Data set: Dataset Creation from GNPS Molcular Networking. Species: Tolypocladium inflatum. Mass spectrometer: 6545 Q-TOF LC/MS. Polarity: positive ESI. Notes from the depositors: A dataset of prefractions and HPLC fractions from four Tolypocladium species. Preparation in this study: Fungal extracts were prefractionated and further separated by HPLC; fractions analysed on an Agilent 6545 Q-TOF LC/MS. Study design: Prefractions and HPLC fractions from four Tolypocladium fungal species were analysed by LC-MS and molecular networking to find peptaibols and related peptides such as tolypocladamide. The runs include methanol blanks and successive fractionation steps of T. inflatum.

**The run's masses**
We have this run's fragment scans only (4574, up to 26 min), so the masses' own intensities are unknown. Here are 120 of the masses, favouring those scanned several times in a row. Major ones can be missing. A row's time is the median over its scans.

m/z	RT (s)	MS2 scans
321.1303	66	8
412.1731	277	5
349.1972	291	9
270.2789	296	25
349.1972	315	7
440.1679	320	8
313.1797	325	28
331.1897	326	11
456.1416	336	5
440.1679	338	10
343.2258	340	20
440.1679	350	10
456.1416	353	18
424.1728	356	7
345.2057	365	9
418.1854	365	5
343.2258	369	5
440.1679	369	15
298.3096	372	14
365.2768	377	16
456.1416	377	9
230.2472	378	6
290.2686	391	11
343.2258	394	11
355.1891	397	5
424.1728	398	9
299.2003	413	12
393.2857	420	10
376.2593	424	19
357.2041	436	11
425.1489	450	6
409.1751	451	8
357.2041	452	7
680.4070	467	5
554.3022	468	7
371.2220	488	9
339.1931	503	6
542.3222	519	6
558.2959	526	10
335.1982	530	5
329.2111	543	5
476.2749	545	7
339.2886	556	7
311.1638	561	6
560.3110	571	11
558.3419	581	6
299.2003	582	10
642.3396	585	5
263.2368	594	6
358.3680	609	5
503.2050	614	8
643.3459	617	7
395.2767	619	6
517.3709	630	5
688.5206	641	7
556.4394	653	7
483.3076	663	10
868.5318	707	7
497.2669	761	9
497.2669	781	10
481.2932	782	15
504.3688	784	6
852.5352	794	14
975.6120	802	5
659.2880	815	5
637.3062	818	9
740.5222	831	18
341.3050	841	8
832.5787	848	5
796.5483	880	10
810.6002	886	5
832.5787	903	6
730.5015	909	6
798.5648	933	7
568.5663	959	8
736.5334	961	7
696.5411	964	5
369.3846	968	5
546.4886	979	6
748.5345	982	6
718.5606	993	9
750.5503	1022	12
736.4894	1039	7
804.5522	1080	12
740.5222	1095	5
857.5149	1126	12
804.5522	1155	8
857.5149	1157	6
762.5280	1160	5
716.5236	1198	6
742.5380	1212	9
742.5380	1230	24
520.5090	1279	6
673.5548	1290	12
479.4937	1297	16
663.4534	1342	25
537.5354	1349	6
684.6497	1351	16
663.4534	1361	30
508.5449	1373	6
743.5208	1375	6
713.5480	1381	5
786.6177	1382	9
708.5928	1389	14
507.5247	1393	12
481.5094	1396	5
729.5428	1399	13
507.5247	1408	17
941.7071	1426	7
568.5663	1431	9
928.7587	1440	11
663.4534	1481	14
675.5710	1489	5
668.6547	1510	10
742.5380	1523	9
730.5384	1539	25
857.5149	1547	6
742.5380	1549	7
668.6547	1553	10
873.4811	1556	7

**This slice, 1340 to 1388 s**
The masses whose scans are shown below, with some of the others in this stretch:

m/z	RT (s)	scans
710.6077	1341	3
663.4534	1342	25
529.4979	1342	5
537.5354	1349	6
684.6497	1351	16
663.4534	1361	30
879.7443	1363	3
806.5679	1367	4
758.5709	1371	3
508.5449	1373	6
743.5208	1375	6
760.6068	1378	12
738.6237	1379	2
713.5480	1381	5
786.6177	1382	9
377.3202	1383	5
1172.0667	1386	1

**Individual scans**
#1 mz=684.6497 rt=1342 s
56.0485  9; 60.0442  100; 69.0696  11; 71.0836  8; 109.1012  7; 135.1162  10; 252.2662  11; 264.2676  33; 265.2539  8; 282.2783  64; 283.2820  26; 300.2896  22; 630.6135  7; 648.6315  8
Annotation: Fragments: 300.2896 C18H38NO2+, 60.0442 C2H6NO+. Likely formula C42H85NO5 ([M+H]+, ion C42H86NO5+). Confidence 0.94. Likely class: Sphingolipids.

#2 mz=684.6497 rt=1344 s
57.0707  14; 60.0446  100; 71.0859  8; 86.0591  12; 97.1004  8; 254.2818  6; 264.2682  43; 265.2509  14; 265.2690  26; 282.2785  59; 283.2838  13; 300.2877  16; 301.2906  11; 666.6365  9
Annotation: Assigned ions: 282.2785 C18H36NO+, 264.2682 C18H34N+, 60.0446 C2H6NO+. Likely formula C42H85NO5 ([M+H]+, ion C42H86NO5+). Confidence 0.95. Likely class: Sphingolipids.

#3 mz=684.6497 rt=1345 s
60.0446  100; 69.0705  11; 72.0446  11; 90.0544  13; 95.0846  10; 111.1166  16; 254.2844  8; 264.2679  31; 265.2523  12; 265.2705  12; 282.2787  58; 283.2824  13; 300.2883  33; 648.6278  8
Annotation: Fragment formulas: 282.2787 C18H36NO+, 264.2679 C18H34N+, 60.0446 C2H6NO+. Likely formula C42H85NO5 ([M+H]+, ion C42H86NO5+). Confidence 0.96. Likely class: Sphingolipids.

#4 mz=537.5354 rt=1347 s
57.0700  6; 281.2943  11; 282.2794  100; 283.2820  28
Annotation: Likely formula C34H68N2O2 ([M+H]+, ion C34H69N2O2+). Confidence 0.98.
Chance of each structure for C34H68N2O2 [M+H]+:
  50% N-[2-(hexadecanoylamino)ethyl]hexadecanamide, CCCCCCCCCCCCCCCC(=O)NCCNC(=O)CCCCCCCCCCCCCCC
  50% not listed

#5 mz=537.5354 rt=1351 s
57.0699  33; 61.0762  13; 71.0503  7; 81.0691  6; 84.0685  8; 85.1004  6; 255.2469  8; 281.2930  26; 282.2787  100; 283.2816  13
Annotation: Peaks explained: 282.2787 C18H36NO+, 85.1004 C6H13+, 81.0691 C6H9+, 61.0762 C2H9N2+, 57.0699 C4H9+. Ion formula C34H69N2O2+; adduct and structure open. Confidence 1.00.

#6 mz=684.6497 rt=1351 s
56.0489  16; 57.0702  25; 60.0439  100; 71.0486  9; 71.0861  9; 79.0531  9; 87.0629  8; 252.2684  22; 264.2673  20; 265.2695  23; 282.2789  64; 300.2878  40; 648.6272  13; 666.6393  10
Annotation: Fragment formulas: 666.6393 C42H84NO4+, 282.2789 C18H36NO+, 252.2684 C17H34N+, 60.0439 C2H6NO+, 57.0702 C4H9+, 56.0489 C3H6N+. Likely formula C42H85NO5 ([M+H]+, ion C42H86NO5+). Confidence 0.94. Likely class: Sphingolipids.

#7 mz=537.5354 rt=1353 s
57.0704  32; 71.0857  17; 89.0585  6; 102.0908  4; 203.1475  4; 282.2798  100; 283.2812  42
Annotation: Assigned ions: 282.2798 C18H36NO+, 102.0908 C5H12NO+, 71.0857 C5H11+, 57.0704 C4H9+. Ion formula C34H69N2O2+; adduct and structure open. Confidence 1.00.

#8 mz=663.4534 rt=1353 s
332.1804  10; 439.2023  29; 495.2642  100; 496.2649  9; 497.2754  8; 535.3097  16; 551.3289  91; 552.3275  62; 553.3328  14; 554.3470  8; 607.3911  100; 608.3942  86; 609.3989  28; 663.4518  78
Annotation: Fragment formulas: 607.3911 C38H56O4P+, 551.3289 C34H48O4P+, 439.2023 C26H32O4P+. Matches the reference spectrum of Tris(2,4-di-tert-butylphenyl)phosphate. Formula C42H63O4P, ion [M+H]+, structure CC(C)(C)c1ccc(OP(=O)(Oc2ccc(C(C)(C)C)cc2C(C)(C)C)Oc2ccc(C(C)(C)C)cc2C(C)(C)C)c(C(C)(C)C)c1.

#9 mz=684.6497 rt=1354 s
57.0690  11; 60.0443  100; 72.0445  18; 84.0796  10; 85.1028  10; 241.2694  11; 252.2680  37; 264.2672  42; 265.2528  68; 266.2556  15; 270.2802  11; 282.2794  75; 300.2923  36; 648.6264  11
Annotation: Assigned product ions: 282.2794 C18H36NO+, 60.0443 C2H6NO+. Likely formula C42H85NO5 ([M+H]+, ion C42H86NO5+). Confidence 0.94. Likely class: Sphingolipids.

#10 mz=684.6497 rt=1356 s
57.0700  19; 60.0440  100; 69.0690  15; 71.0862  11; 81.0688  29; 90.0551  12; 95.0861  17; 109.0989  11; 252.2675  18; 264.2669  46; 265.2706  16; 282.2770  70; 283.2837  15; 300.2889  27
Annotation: Likely formula C42H85NO5 ([M+H]+, ion C42H86NO5+). Confidence 0.92. Likely class: Sphingolipids. A better scan would help confirm this.

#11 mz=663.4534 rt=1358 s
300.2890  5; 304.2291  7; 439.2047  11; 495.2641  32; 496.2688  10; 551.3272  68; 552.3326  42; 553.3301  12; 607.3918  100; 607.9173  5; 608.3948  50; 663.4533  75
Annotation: Neutral losses: C4H8 (butene) to 607.3918. Putatively Tris(2,4-di-tert-butylphenyl)phosphate (C42H63O4P, [M+H]+): CC(C)(C)c1ccc(OP(=O)(Oc2ccc(C(C)(C)C)cc2C(C)(C)C)Oc2ccc(C(C)(C)C)cc2C(C)(C)C)c(C(C)(C)C)c1

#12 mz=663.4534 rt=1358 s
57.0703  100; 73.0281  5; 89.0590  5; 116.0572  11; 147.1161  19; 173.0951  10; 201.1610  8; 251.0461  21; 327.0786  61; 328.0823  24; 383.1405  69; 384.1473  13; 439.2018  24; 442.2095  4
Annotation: Assigned ions: 383.1405 C22H24O4P+, 327.0786 C18H16O4P+, 251.0461 C12H12O4P+, 147.1161 C11H15+, 57.0703 C4H9+. Likely formula C42H63O4P ([M+H]+, ion C42H64O4P+). Confidence 0.94. Likely class: Organic phosphoric acids and derivatives.
Chance of each structure for C42H63O4P [M+H]+:
  46% Tris(2,4-di-tert-butylphenyl)phosphate, CC(C)(C)c1ccc(OP(=O)(Oc2ccc(C(C)(C)C)cc2C(C)(C)C)Oc2ccc(C(C)(C)C)cc2C(C)(C)C)c(C(C)(C)C)c1
  5% tris[2-(2,4,4-trimethylpentan-2-yl)phenyl] phosphate, CC(C)(C)CC(C)(C)c1ccccc1OP(=O)(Oc1ccccc1C(C)(C)CC(C)(C)C)Oc1ccccc1C(C)(C)CC(C)(C)C
  49% not listed

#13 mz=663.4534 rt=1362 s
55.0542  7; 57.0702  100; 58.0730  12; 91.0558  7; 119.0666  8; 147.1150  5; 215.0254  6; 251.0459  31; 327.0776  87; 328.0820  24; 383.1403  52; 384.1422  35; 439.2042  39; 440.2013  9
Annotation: Fragment formulas: 439.2042 C26H32O4P+, 383.1403 C22H24O4P+, 327.0776 C18H16O4P+, 57.0702 C4H9+, 55.0542 C4H7+. Likely formula C42H63O4P ([M+H]+, ion C42H64O4P+). Confidence 0.95. Likely class: Organic phosphoric acids and derivatives.
Chance of each structure for C42H63O4P [M+H]+:
  46% Tris(2,4-di-tert-butylphenyl)phosphate, CC(C)(C)c1ccc(OP(=O)(Oc2ccc(C(C)(C)C)cc2C(C)(C)C)Oc2ccc(C(C)(C)C)cc2C(C)(C)C)c(C(C)(C)C)c1
  5% tris[2-(2,4,4-trimethylpentan-2-yl)phenyl] phosphate, CC(C)(C)CC(C)(C)c1ccccc1OP(=O)(Oc1ccccc1C(C)(C)CC(C)(C)C)Oc1ccccc1C(C)(C)CC(C)(C)C
  49% not listed

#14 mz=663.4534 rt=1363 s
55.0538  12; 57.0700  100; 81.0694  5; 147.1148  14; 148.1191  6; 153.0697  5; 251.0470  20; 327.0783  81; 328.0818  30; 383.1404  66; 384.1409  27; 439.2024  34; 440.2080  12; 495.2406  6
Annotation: Likely formula C42H63O4P ([M+H]+, ion C42H64O4P+). Confidence 0.95. Likely class: Organic phosphoric acids and derivatives.
Chance of each structure for C42H63O4P [M+H]+:
  46% Tris(2,4-di-tert-butylphenyl)phosphate, CC(C)(C)c1ccc(OP(=O)(Oc2ccc(C(C)(C)C)cc2C(C)(C)C)Oc2ccc(C(C)(C)C)cc2C(C)(C)C)c(C(C)(C)C)c1
  5% tris[2-(2,4,4-trimethylpentan-2-yl)phenyl] phosphate, CC(C)(C)CC(C)(C)c1ccccc1OP(=O)(Oc1ccccc1C(C)(C)CC(C)(C)C)Oc1ccccc1C(C)(C)CC(C)(C)C
  49% not listed

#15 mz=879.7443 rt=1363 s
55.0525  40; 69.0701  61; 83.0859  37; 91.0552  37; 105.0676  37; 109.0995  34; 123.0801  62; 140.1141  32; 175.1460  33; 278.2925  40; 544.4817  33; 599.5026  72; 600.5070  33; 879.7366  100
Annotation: Fragments with one fitting formula: 123.0801 C8H11O+, 83.0859 C6H11+, 69.0701 C5H9+.

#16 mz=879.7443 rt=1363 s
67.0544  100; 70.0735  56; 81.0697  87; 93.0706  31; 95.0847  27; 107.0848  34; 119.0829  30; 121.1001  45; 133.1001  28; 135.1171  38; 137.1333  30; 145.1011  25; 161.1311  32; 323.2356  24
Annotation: Likely formula C57H98O6 ([M+H]+, ion C57H99O6+). Confidence 1.00.

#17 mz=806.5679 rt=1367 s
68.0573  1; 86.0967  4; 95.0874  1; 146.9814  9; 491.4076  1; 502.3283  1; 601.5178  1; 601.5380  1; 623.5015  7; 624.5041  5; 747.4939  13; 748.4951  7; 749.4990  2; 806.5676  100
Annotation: Fragment formulas: 747.4939 C41H73NaO8P+, 491.4076 C29H56NaO4+, 146.9814 C2H5NaO4P+, 86.0967 C5H12N+. Tentative composition C44H82NNaO8P+. Confidence 0.74. Likely class: Glycerophospholipids.

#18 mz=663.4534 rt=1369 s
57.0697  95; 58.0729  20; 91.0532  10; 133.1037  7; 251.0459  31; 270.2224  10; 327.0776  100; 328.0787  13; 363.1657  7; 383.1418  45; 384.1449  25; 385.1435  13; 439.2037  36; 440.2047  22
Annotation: Likely formula C42H63O4P ([M+H]+, ion C42H64O4P+). Confidence 0.94. Likely class: Organic phosphoric acids and derivatives.
Chance of each structure for C42H63O4P [M+H]+:
  46% Tris(2,4-di-tert-butylphenyl)phosphate, CC(C)(C)c1ccc(OP(=O)(Oc2ccc(C(C)(C)C)cc2C(C)(C)C)Oc2ccc(C(C)(C)C)cc2C(C)(C)C)c(C(C)(C)C)c1
  5% tris[2-(2,4,4-trimethylpentan-2-yl)phenyl] phosphate, CC(C)(C)CC(C)(C)c1ccccc1OP(=O)(Oc1ccccc1C(C)(C)CC(C)(C)C)Oc1ccccc1C(C)(C)CC(C)(C)C
  49% not listed

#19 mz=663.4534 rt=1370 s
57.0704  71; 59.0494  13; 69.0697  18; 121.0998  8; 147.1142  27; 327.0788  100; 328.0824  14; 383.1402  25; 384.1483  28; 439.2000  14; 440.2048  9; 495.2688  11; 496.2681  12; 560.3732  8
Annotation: Assigned ions: 327.0788 C18H16O4P+, 57.0704 C4H9+. Likely formula C42H63O4P ([M+H]+, ion C42H64O4P+). Confidence 0.93. Likely class: Organic phosphoric acids and derivatives.
Chance of each structure for C42H63O4P [M+H]+:
  45% Tris(2,4-di-tert-butylphenyl)phosphate, CC(C)(C)c1ccc(OP(=O)(Oc2ccc(C(C)(C)C)cc2C(C)(C)C)Oc2ccc(C(C)(C)C)cc2C(C)(C)C)c(C(C)(C)C)c1
  5% tris[2-(2,4,4-trimethylpentan-2-yl)phenyl] phosphate, CC(C)(C)CC(C)(C)c1ccccc1OP(=O)(Oc1ccccc1C(C)(C)CC(C)(C)C)Oc1ccccc1C(C)(C)CC(C)(C)C
  50% not listed

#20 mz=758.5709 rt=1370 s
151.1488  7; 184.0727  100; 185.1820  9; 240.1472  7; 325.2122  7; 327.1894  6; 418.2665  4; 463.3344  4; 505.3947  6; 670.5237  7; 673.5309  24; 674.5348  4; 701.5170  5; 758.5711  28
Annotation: Fragments: 184.0727 C5H15NO4P+, 151.1488 C11H19+. Level 3: PC 34:2 | C42H80NO8P | [M+H]+. Sum composition; the individual chains are not resolved.

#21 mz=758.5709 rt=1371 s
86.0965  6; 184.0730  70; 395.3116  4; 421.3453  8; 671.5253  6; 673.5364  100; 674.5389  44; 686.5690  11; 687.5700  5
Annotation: Assigned product ions: 421.3453 C23H50O4P+, 184.0730 C5H15NO4P+, 86.0965 C5H12N+. PC 34:2, C42H80NO8P, [M+H]+; phosphatidylcholine by its class-specific fragments.

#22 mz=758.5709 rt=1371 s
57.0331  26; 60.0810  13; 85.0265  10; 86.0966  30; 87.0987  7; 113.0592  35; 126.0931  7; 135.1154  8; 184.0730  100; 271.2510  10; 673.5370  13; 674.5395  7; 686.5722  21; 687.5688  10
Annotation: Fragment formulas: 687.5688 C40H80O6P+, 184.0730 C5H15NO4P+, 113.0592 C6H9O2+, 86.0966 C5H12N+, 60.0810 C3H10N+, 57.0331 C3H5O+. Fragments are those of a phosphatidylcholine. Mass fits PC 34:2, C42H80NO8P, as [M+H]+.

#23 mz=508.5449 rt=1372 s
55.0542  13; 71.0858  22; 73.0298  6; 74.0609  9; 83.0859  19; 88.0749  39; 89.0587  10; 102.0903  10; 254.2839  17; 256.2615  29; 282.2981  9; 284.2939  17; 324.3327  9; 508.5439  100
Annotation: Assigned product ions: 88.0749 C4H10NO+, 83.0859 C6H11+, 71.0858 C5H11+. Likely formula C34H69NO ([M+H]+, ion C34H70NO+). Confidence 0.79.
Chance of each structure for C34H69NO [M+H]+:
  17% N-octadecylhexadecanamide, CCCCCCCCCCCCCCCCCCNC(=O)CCCCCCCCCCCCCCC
  6% N-hexadecyloctadecanamide, CCCCCCCCCCCCCCCCCC(=O)NCCCCCCCCCCCCCCCC
  77% not listed

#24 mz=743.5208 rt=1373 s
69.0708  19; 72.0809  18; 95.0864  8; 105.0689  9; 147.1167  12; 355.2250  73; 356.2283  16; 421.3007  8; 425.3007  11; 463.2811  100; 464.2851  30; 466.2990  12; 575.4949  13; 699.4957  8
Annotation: Fragments with one fitting formula: 147.1167 C11H15+, 72.0809 C4H10N+.

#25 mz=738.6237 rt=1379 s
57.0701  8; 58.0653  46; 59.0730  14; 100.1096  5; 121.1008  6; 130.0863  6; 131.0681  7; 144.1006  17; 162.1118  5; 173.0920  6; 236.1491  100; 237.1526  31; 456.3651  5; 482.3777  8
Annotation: Peaks explained: 236.1491 C10H22NO5+, 58.0653 C3H8N+, 57.0701 C4H9+. Level 3: DGTS 34:1 | C44H83NO7 | [M+H]+.

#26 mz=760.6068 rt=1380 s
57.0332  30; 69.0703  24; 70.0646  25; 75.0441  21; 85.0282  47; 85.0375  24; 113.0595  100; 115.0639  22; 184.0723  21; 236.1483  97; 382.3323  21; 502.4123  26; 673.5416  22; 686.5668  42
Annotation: Assigned ions: 673.5416 C42H73O6+, 113.0595 C6H9O2+, 85.0282 C4H5O2+, 70.0646 C4H8N+, 69.0703 C5H9+, 57.0332 C3H5O+. Level 3: DGTS 36:4 | C46H81NO7 | [M+H]+.

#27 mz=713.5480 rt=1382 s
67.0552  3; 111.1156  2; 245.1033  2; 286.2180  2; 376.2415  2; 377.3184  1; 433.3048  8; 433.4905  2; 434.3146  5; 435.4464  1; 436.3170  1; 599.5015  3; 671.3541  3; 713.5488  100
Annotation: Ion formula C46H74NaO4+; adduct and structure open. This ion alone may not settle the call.

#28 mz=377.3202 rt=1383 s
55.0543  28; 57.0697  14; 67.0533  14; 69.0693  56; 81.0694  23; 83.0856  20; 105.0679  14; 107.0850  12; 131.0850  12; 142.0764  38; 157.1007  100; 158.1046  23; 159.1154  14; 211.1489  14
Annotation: Assigned ions: 211.1489 C16H19+, 157.1007 C12H13+, 83.0856 C6H11+, 81.0694 C6H9+, 69.0693 C5H9+, 55.0543 C4H7+. Ion formula C28H41+; adduct and structure open. Confidence 0.93.

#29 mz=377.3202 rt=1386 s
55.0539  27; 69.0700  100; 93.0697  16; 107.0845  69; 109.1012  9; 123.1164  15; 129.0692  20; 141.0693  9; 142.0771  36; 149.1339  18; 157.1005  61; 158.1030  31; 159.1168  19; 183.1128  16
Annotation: Assigned ions: 157.1005 C12H13+, 69.0700 C5H9+, 55.0539 C4H7+. Ion formula C28H41+; adduct and structure open. Confidence 0.93.

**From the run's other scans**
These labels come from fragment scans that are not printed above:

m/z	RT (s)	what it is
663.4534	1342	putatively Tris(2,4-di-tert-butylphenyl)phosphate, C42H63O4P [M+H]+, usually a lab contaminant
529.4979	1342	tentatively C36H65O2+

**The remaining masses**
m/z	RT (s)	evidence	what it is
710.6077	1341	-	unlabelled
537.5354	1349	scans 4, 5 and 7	probably C34H68N2O2 [M+H]+
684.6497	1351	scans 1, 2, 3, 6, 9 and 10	probably C42H85NO5 [M+H]+
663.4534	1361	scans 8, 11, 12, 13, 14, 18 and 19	putatively Tris(2,4-di-tert-butylphenyl)phosphate, C42H63O4P [M+H]+, usually a lab contaminant
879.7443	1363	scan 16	probably C57H98O6 [M+H]+
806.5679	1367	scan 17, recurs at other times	tentatively C44H82NNaO8P+ (perhaps background, or a peak's tail)
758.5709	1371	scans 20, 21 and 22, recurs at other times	PC 34:2, C42H80NO8P [M+H]+ (perhaps background, or a peak's tail)
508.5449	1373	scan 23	probably C34H69NO [M+H]+
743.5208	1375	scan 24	unlabelled
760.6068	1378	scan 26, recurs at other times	DGTS 36:4, C46H81NO7 [M+H]+ (perhaps background, or a peak's tail)
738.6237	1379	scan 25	DGTS 34:1, C44H83NO7 [M+H]+
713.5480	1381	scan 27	probably C46H74NaO4+
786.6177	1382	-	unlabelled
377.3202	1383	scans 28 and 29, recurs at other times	C28H41+ (perhaps background, or a peak's tail)
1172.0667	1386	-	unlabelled